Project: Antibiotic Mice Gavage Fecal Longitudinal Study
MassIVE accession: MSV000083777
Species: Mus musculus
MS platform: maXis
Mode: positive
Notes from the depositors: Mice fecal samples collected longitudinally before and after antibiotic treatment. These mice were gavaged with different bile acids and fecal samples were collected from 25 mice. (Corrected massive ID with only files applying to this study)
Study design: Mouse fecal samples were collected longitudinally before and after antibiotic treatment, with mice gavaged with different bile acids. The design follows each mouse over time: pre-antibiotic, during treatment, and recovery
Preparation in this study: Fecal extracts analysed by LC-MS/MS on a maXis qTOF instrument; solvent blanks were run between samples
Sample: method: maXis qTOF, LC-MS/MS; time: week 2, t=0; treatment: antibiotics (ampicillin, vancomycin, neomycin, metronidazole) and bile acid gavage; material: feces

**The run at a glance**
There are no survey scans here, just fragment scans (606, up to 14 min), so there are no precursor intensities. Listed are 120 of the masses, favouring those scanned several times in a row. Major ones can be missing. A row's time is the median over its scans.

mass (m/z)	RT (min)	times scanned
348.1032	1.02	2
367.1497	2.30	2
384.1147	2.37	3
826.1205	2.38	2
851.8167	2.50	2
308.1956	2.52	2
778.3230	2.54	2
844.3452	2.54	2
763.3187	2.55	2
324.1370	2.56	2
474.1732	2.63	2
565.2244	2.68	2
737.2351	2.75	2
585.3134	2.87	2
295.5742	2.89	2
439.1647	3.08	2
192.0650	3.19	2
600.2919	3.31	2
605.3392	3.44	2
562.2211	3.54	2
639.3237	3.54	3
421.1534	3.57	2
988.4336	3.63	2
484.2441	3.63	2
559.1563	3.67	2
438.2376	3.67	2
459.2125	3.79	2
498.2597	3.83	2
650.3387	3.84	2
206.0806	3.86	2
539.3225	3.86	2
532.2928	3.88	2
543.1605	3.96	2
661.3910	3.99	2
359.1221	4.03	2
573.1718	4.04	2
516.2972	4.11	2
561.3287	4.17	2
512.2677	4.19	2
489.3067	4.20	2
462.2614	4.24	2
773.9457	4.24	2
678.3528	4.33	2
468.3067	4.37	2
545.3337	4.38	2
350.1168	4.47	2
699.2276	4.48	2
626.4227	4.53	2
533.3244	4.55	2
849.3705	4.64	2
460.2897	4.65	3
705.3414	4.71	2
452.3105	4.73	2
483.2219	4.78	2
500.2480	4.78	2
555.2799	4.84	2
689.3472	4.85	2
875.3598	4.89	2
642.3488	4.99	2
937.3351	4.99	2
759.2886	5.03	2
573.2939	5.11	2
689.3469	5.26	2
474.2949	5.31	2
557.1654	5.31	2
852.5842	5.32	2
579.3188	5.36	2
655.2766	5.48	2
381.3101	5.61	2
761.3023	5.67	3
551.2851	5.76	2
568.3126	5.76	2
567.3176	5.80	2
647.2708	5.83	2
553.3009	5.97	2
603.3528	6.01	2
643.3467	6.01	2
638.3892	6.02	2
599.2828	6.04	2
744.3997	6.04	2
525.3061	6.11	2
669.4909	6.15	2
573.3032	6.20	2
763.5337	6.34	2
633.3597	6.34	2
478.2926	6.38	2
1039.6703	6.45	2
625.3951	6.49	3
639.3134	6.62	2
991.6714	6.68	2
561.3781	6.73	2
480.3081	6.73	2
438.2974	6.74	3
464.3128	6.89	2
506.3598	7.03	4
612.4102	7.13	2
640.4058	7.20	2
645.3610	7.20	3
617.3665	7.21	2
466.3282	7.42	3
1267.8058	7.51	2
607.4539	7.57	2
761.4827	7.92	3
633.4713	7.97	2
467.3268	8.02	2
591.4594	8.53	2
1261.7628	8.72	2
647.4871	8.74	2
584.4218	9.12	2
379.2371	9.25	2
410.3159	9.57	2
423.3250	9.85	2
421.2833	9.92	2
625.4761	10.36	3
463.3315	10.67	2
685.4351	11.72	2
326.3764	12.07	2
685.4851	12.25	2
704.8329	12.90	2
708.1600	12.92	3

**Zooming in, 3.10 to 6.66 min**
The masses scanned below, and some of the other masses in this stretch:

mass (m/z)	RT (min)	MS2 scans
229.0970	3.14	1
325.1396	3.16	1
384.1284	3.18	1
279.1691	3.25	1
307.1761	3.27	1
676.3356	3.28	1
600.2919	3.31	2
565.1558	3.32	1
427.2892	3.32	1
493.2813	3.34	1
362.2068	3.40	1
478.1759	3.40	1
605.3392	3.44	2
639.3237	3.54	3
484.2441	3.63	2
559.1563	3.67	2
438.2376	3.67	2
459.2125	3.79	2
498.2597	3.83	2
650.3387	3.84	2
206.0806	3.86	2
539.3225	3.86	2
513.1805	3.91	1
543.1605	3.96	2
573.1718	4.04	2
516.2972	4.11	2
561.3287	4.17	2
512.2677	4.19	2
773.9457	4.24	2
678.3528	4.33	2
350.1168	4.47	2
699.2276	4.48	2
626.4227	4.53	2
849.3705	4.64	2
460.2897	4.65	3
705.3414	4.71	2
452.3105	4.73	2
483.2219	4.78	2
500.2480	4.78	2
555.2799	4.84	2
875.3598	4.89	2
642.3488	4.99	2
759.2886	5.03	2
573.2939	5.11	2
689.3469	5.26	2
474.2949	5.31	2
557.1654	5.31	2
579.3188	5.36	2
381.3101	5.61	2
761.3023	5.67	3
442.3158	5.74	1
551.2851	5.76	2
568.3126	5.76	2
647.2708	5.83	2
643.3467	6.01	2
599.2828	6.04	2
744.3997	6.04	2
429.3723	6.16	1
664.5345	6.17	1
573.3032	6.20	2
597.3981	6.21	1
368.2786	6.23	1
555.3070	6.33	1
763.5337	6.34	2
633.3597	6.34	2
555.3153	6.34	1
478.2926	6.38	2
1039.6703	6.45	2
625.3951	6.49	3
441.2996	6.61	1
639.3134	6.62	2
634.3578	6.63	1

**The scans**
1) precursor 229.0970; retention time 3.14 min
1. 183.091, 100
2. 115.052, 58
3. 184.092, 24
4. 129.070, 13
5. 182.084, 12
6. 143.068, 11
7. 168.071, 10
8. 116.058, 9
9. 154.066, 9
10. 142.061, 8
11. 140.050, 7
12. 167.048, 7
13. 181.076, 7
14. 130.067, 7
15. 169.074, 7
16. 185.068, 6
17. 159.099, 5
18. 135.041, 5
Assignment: Ion formula C13H13N2O2+; adduct and structure open. A better scan would help confirm this. (p = 0.98).
Peaks:
  183.091 = C12H11N2+ (loss of CH2O2)
  182.084 = C12H10N2+•
  181.076 = C12H9N2+ (loss of CH4O2)
  129.070 = C10H9+

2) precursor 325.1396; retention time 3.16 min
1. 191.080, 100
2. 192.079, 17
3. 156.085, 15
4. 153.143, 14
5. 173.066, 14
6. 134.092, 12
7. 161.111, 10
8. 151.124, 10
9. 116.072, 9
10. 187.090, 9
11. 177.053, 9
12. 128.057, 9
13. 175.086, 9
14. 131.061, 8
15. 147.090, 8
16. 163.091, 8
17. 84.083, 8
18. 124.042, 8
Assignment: Tentative composition C15H21N2O6+. This spectrum alone may not be enough to confirm it. (p = 0.64).
Chance of each structure for C15H20N2O6 [M+H]+:
  Quinoxalinedione + 2Methyl +, Cc1cc2[nH]c(=O)c(=O)n(CC(O)C(O)C(O)CO)c2cc1C 0.40
  none of these 0.60
Peaks:
  191.080 = C10H11N2O2+
  177.053 = C10H9O3+
  175.086 = C10H11N2O+

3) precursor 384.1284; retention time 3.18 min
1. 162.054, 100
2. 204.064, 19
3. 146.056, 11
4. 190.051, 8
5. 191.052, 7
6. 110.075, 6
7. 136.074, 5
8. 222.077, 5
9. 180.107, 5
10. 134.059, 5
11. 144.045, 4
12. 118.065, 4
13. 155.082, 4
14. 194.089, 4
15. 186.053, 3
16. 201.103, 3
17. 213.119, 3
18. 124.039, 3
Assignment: Tentative composition C17H22NO9+. (p = 0.55).
Peaks:
  162.054 = C9H8NO2+
  134.059 = C8H8NO+
  118.065 = C8H8N+

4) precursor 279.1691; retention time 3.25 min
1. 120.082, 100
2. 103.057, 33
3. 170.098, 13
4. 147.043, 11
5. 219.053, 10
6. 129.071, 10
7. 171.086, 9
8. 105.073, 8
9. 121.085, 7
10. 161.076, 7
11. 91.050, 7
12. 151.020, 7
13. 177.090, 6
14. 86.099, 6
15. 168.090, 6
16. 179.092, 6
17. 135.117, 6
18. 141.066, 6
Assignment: Tentative composition C15H23N2O3+. Much of the strong signal is not assigned to this ion.

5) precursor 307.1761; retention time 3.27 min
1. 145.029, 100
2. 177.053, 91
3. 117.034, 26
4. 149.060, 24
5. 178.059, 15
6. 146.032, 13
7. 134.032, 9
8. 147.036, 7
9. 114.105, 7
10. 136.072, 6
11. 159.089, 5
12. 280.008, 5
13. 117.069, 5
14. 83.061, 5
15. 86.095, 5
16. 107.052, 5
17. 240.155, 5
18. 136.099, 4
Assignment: Ion C15H23N4O3+, likely [M+H]+ of C15H22N4O3; structure open. A better scan would help confirm this. (p = 0.82).
Chance of each structure for C15H22N4O3 [M+H]+:
  Feruloyl agmatine, COc1cc(C=CC(=O)NCCCCNC(=N)N)ccc1O 0.13
  none of these 0.87
Peaks:
  177.053 = C8H7N3O2+•
  149.060 = C9H9O2+
  145.029 = C9H5O2+
  136.072 = C3H10N3O3+
  117.069 = C9H9+
  86.095 = C5H12N+

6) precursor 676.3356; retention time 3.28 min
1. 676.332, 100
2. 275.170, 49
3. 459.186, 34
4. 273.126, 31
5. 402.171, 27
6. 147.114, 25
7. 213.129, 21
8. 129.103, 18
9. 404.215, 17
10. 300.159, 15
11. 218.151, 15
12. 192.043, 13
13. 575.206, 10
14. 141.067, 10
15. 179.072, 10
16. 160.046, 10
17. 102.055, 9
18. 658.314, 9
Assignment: Fragments with one fitting formula: 102.055 C4H8NO2+. No formula scored well. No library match.

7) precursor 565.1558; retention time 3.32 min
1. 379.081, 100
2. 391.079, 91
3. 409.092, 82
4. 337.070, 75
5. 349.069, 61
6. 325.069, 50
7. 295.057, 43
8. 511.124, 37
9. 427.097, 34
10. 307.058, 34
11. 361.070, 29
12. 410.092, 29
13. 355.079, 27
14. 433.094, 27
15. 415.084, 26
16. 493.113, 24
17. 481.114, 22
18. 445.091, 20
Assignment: Ion formula C26H29O14+; adduct and structure open. A better scan would help confirm this.

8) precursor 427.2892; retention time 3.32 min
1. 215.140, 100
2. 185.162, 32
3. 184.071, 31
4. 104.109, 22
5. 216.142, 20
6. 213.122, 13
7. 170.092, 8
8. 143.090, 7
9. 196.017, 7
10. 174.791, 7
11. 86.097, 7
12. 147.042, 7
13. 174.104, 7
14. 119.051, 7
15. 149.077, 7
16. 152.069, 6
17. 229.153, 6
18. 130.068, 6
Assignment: Fragments with one fitting formula: 86.097 C5H12N+. No formula scored well. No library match.

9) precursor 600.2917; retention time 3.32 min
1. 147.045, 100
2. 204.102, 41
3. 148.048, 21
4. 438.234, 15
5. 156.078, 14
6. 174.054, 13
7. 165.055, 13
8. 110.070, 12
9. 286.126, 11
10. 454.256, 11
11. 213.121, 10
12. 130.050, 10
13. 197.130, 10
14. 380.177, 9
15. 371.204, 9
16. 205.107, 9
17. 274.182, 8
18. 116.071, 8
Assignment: Ion formula C31H42N3O9+; adduct and structure open. A better scan would help confirm this.

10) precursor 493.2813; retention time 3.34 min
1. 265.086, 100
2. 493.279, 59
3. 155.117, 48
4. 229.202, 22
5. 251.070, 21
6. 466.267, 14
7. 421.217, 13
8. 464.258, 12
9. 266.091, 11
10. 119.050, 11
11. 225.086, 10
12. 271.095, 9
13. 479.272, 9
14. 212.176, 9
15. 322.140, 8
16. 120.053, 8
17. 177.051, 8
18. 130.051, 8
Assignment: [M+H]+ of C28H36N4O4; a weak lead is O=C1C2c3cc(ccc3OC2c2ccc(O)cc2)C2CC(O)=NCCCN1CCCCNCCCN2 or something close to it. A better scan would help confirm this. (p = 0.51).
Chance of each structure for C28H36N4O4 [M+H]+:
  O=C1C2c3cc(ccc3OC2c2ccc(O)cc2)C2CC(O)=NCCCN1CCCCNCCCN2 0.30
  O=C1CC2NCCCCNCCCN(CCCN1)C(=O)C1c3cc2ccc3OC1c1ccc(O)cc1 0.07
  O=C1CC2NCCCNCCCCN(CCCN1)C(=O)C=Cc1ccc(O)c(c1)Oc1ccc2cc1 0.06
  O=C1CC2NCCCNCCCCN(CCCN1)C(=O)C1c3c(cccc32)OC1c1ccc(O)cc1 0.05
  none of these 0.52
Peaks:
  493.279 = precursor
  466.267 = C27H36N3O4+ (loss of HCN)
  265.086 = C17H13O3+
  251.070 = C16H11O3+
  229.202 = C11H25N4O+
  225.086 = C10H13N2O4+
  212.176 = C11H22N3O+
  155.117 = C8H15N2O+

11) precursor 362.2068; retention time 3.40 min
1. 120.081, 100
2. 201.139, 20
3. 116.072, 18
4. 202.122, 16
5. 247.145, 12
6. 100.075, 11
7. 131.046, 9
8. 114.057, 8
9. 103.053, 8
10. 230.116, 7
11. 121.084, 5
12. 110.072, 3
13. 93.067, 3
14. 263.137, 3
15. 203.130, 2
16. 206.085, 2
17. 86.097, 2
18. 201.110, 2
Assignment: [M+H]+ of C19H27N3O4; a weak lead is Val-Phe-Pro, CC(C)C(N)C(=O)NC(Cc1ccccc1)C(=O)N1CCCC1C(=O)O or something close to it. (p = 0.52). Likely class: Carboxylic acids and derivatives.
Chance of each structure for C19H27N3O4 [M+H]+:
  Val-Phe-Pro, CC(C)C(N)C(=O)NC(Cc1ccccc1)C(=O)N1CCCC1C(=O)O 0.07
  Phe-Val-Pro, CC(C)C(NC(=O)C(N)Cc1ccccc1)C(=O)N1CCCC1C(=O)O 0.05
  none of these 0.88
Peaks:
  202.122 = C13H16NO+
  201.139 = C13H17N2+
  120.081 = C8H10N+
  103.053 = C8H7+
  100.075 = C5H10NO+

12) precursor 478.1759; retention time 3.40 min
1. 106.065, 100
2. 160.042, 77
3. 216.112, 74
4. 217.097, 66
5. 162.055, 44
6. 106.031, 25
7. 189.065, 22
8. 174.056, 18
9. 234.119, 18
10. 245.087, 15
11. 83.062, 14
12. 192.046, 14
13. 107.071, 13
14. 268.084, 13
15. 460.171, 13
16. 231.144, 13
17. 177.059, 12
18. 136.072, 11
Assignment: Fragments with one fitting formula: 106.065 C7H8N+. No formula scored well. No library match.

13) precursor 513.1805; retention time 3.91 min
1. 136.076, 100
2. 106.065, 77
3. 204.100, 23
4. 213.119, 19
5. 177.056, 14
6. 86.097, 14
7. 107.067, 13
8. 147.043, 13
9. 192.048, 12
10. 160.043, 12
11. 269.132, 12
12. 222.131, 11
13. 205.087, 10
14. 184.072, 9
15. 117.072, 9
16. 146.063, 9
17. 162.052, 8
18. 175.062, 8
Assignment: C23H23F2N8O4+ fits the precursor's mass; [M+H]+ of C23H22F2N8O4. Structure not assigned.
Peaks:
  213.119 = C11H15F2N2+
  86.097 = C5H12N+

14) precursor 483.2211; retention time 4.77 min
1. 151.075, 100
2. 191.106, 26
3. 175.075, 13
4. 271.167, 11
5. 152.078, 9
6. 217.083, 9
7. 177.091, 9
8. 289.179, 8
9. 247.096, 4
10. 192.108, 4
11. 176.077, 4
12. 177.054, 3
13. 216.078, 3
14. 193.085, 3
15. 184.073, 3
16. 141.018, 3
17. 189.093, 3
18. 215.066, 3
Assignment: Ion C24H35O10+, likely [M+H]+ of C24H34O10; structure open. (p = 0.90).
Peaks:
  289.179 = C18H25O3+
  247.096 = C14H15O4+
  191.106 = C12H15O2+
  177.091 = C11H13O2+
  175.075 = C11H11O2+
  151.075 = C9H11O2+

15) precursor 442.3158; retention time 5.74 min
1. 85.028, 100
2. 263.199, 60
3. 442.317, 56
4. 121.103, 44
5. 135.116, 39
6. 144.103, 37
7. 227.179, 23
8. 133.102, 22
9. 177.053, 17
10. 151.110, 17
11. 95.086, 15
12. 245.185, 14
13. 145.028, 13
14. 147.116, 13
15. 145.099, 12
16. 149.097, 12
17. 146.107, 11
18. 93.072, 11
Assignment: [M+H]+ of CAR 17:2;O2, C24H43NO6 (rule-based lipid annotation).
Peaks:
  442.317 = precursor
  263.199 = C17H27O2+
  227.179 = C17H23+
  147.116 = C11H15+
  145.028 = C9H5O2+
  135.116 = C10H15+
  133.102 = C10H13+
  95.086 = C7H11+
  85.028 = C4H5O2+

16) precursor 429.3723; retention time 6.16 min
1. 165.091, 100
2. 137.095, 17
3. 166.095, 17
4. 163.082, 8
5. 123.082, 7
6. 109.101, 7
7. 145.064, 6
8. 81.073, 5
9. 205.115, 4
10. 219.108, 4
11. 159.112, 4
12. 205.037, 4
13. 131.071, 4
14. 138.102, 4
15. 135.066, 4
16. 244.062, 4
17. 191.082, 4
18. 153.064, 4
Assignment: Ion formula C29H49O2+; adduct and structure open. A better scan would help confirm this. (p = 0.96).
Peaks:
  165.091 = C10H13O2+
  145.064 = C10H9O+
  109.101 = C8H13+

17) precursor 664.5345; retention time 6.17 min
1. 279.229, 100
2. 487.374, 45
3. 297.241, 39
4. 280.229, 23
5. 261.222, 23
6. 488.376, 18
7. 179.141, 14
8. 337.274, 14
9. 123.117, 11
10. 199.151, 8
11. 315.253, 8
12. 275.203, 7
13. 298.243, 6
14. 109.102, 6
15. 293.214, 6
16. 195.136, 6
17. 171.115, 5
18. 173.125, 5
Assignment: Tentative composition C36H74NO9+. Another ion of the same compound would help confirm this.

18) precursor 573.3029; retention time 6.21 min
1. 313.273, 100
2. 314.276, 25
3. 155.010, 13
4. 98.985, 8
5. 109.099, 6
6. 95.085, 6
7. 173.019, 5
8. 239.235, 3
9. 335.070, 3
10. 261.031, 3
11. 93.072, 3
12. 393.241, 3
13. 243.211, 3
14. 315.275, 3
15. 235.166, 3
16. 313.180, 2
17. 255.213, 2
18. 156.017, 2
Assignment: Probably LPI 16:0, C25H49O12P, as [M+H]+. (p = 0.87).
Peaks:
  313.273 = C19H37O3+
  155.010 = C3H8O5P+
  98.985 = H4O4P+
  95.085 = C7H11+

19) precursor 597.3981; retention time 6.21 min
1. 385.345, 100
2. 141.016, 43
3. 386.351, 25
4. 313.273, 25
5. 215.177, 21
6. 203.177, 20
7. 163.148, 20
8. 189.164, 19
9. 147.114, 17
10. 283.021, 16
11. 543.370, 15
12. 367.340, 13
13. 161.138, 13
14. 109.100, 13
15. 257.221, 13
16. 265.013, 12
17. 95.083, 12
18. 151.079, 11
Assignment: Ion formula C33H57O9+; adduct and structure open.

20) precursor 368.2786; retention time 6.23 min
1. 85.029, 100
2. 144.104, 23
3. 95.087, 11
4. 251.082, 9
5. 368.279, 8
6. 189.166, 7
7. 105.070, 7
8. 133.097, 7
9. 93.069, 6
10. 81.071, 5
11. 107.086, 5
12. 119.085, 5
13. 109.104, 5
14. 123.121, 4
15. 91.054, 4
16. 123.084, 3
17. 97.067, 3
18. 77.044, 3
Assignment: Ion formula C21H38NO4+; adduct and structure open. A better scan would help confirm this.

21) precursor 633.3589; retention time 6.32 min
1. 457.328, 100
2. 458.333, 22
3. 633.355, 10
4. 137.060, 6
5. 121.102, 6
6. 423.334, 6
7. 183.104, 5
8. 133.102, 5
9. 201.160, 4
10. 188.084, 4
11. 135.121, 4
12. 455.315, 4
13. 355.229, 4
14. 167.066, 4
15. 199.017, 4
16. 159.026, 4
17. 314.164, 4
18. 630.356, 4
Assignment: Ion C33H54NaO10+, likely [M+Na]+ of C33H54O10; structure open. (p = 0.71).
Peaks:
  633.355 = precursor
  457.328 = C27H46NaO4+
  455.315 = C29H43O4+
  137.060 = C8H9O2+
  121.102 = C9H13+

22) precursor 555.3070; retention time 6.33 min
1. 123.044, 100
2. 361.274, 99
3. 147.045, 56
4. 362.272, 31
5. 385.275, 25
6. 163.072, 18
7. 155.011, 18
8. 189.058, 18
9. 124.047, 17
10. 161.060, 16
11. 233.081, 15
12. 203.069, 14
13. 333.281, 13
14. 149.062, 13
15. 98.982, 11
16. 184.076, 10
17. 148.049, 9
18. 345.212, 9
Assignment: Fragments with one fitting formula: 123.044 C7H7O2+. No formula scored well. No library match.

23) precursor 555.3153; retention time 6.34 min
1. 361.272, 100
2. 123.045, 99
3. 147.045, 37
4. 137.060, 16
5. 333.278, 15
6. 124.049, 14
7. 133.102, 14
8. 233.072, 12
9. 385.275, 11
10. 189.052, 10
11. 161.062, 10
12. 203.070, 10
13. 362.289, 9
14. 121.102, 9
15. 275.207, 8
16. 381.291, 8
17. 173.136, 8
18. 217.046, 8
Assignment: Tentative composition C29H47O10+. (p = 0.87).
Peaks:
  385.275 = C25H37O3+
  361.272 = C23H37O3+
  333.278 = C22H37O2+
  203.070 = C12H11O3+
  147.045 = C9H7O2+
  137.060 = C8H9O2+
  123.045 = C7H7O2+

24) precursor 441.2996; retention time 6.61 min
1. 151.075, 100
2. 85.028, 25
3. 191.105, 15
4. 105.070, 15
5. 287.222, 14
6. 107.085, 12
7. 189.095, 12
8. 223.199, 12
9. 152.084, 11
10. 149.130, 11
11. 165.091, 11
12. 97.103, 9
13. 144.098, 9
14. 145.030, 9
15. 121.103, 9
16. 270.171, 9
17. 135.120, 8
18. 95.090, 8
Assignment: Ion formula C28H41O4+; adduct and structure open. (p = 0.96).
Peaks:
  287.222 = C16H31O4+
  165.091 = C10H13O2+
  151.075 = C9H11O2+
  107.085 = C8H11+
  105.070 = C8H9+
  85.028 = C4H5O2+

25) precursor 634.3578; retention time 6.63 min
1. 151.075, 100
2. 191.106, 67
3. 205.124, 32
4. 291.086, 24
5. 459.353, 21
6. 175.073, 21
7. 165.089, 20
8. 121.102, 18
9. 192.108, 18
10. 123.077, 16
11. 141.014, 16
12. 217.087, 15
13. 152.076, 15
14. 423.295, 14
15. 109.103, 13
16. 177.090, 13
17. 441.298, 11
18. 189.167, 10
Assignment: Ion formula C34H52NO10+; adduct and structure open. (p = 0.94).
Peaks:
  441.298 = C28H41O4+
  423.295 = C21H43O8+
  291.086 = C15H15O6+
  191.106 = C12H15O2+
  177.090 = C11H13O2+
  151.075 = C9H11O2+
  121.102 = C9H13+

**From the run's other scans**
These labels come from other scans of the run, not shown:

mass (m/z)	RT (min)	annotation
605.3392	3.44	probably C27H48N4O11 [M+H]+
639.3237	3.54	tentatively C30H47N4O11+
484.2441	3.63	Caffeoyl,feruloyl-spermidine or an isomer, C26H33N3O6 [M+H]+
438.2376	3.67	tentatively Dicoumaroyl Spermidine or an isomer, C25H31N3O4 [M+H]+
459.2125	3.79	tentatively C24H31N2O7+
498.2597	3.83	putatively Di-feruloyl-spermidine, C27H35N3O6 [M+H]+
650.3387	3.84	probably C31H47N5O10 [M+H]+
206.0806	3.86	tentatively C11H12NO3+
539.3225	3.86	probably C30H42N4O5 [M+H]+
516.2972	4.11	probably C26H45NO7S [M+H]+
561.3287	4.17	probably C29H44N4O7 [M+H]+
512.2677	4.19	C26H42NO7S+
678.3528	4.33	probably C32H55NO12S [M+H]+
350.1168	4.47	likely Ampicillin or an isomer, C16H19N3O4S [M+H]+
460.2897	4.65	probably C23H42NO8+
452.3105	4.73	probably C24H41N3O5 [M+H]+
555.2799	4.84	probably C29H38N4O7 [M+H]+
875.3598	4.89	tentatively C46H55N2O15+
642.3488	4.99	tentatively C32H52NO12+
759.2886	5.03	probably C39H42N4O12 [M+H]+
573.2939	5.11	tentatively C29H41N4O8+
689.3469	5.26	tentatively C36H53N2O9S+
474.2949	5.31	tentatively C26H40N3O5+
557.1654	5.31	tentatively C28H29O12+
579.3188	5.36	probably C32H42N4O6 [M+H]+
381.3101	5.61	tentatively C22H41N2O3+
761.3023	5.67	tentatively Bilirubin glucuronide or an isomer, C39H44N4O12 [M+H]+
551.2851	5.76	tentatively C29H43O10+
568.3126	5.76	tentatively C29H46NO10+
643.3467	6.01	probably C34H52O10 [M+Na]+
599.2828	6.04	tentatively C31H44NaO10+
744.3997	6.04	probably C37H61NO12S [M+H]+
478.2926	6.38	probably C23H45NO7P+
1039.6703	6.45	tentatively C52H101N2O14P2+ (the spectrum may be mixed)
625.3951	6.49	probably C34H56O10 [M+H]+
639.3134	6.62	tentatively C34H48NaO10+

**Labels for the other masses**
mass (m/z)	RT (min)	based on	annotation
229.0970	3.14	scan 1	probably C13H13N2O2+
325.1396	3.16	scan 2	tentatively C15H21N2O6+
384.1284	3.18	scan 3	tentatively C17H22NO9+
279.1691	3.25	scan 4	tentatively C15H23N2O3+ (the spectrum may be mixed)
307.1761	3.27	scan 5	probably C15H22N4O3 [M+H]+
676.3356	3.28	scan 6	no label
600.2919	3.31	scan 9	probably C31H42N3O9+
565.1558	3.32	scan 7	probably C26H29O14+
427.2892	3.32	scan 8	no label
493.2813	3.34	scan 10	tentatively O=C1C2c3cc(ccc3OC2c2ccc(O)cc2)C2CC(O)=NCCCN1CCCCNCCCN2 or an isomer, C28H36N4O4 [M+H]+
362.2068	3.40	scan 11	tentatively Val-Phe-Pro or an isomer, C19H27N3O4 [M+H]+
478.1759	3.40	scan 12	no label
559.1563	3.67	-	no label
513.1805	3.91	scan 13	probably C23H22F2N8O4 [M+H]+
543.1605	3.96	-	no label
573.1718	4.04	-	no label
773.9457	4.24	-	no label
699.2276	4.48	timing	probably [2M+H]+ of the molecule that gives 350.1168 (likely Ampicillin or an isomer)
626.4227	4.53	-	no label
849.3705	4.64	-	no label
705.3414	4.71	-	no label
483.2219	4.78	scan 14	probably C24H34O10 [M+H]+
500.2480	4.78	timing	probably [M+NH4]+ of the molecule that gives 483.2219 (C24H34O10)
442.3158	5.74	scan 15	CAR 17:2;O2, C24H43NO6 [M+H]+
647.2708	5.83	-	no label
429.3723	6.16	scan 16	probably C29H49O2+
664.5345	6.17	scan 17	tentatively C36H74NO9+
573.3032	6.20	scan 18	likely LPI 16:0, C25H49O12P [M+H]+
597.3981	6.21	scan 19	probably C33H57O9+
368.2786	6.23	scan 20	probably C21H38NO4+
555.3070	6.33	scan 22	no label
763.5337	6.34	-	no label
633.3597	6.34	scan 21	probably C33H54O10 [M+Na]+
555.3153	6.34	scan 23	tentatively C29H47O10+
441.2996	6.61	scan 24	C28H41O4+
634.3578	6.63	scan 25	C34H52NO10+

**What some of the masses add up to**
- At 4.47 min, 2 masses probably come from one molecule, likely Ampicillin or an isomer (C16H19N3O4S): 350.1168 [M+H]+ and 699.2276 [2M+H]+.
- At 4.78 min, 2 masses probably come from one molecule, C24H34O10: 483.2219 [M+H]+ and 500.2480 [M+NH4]+.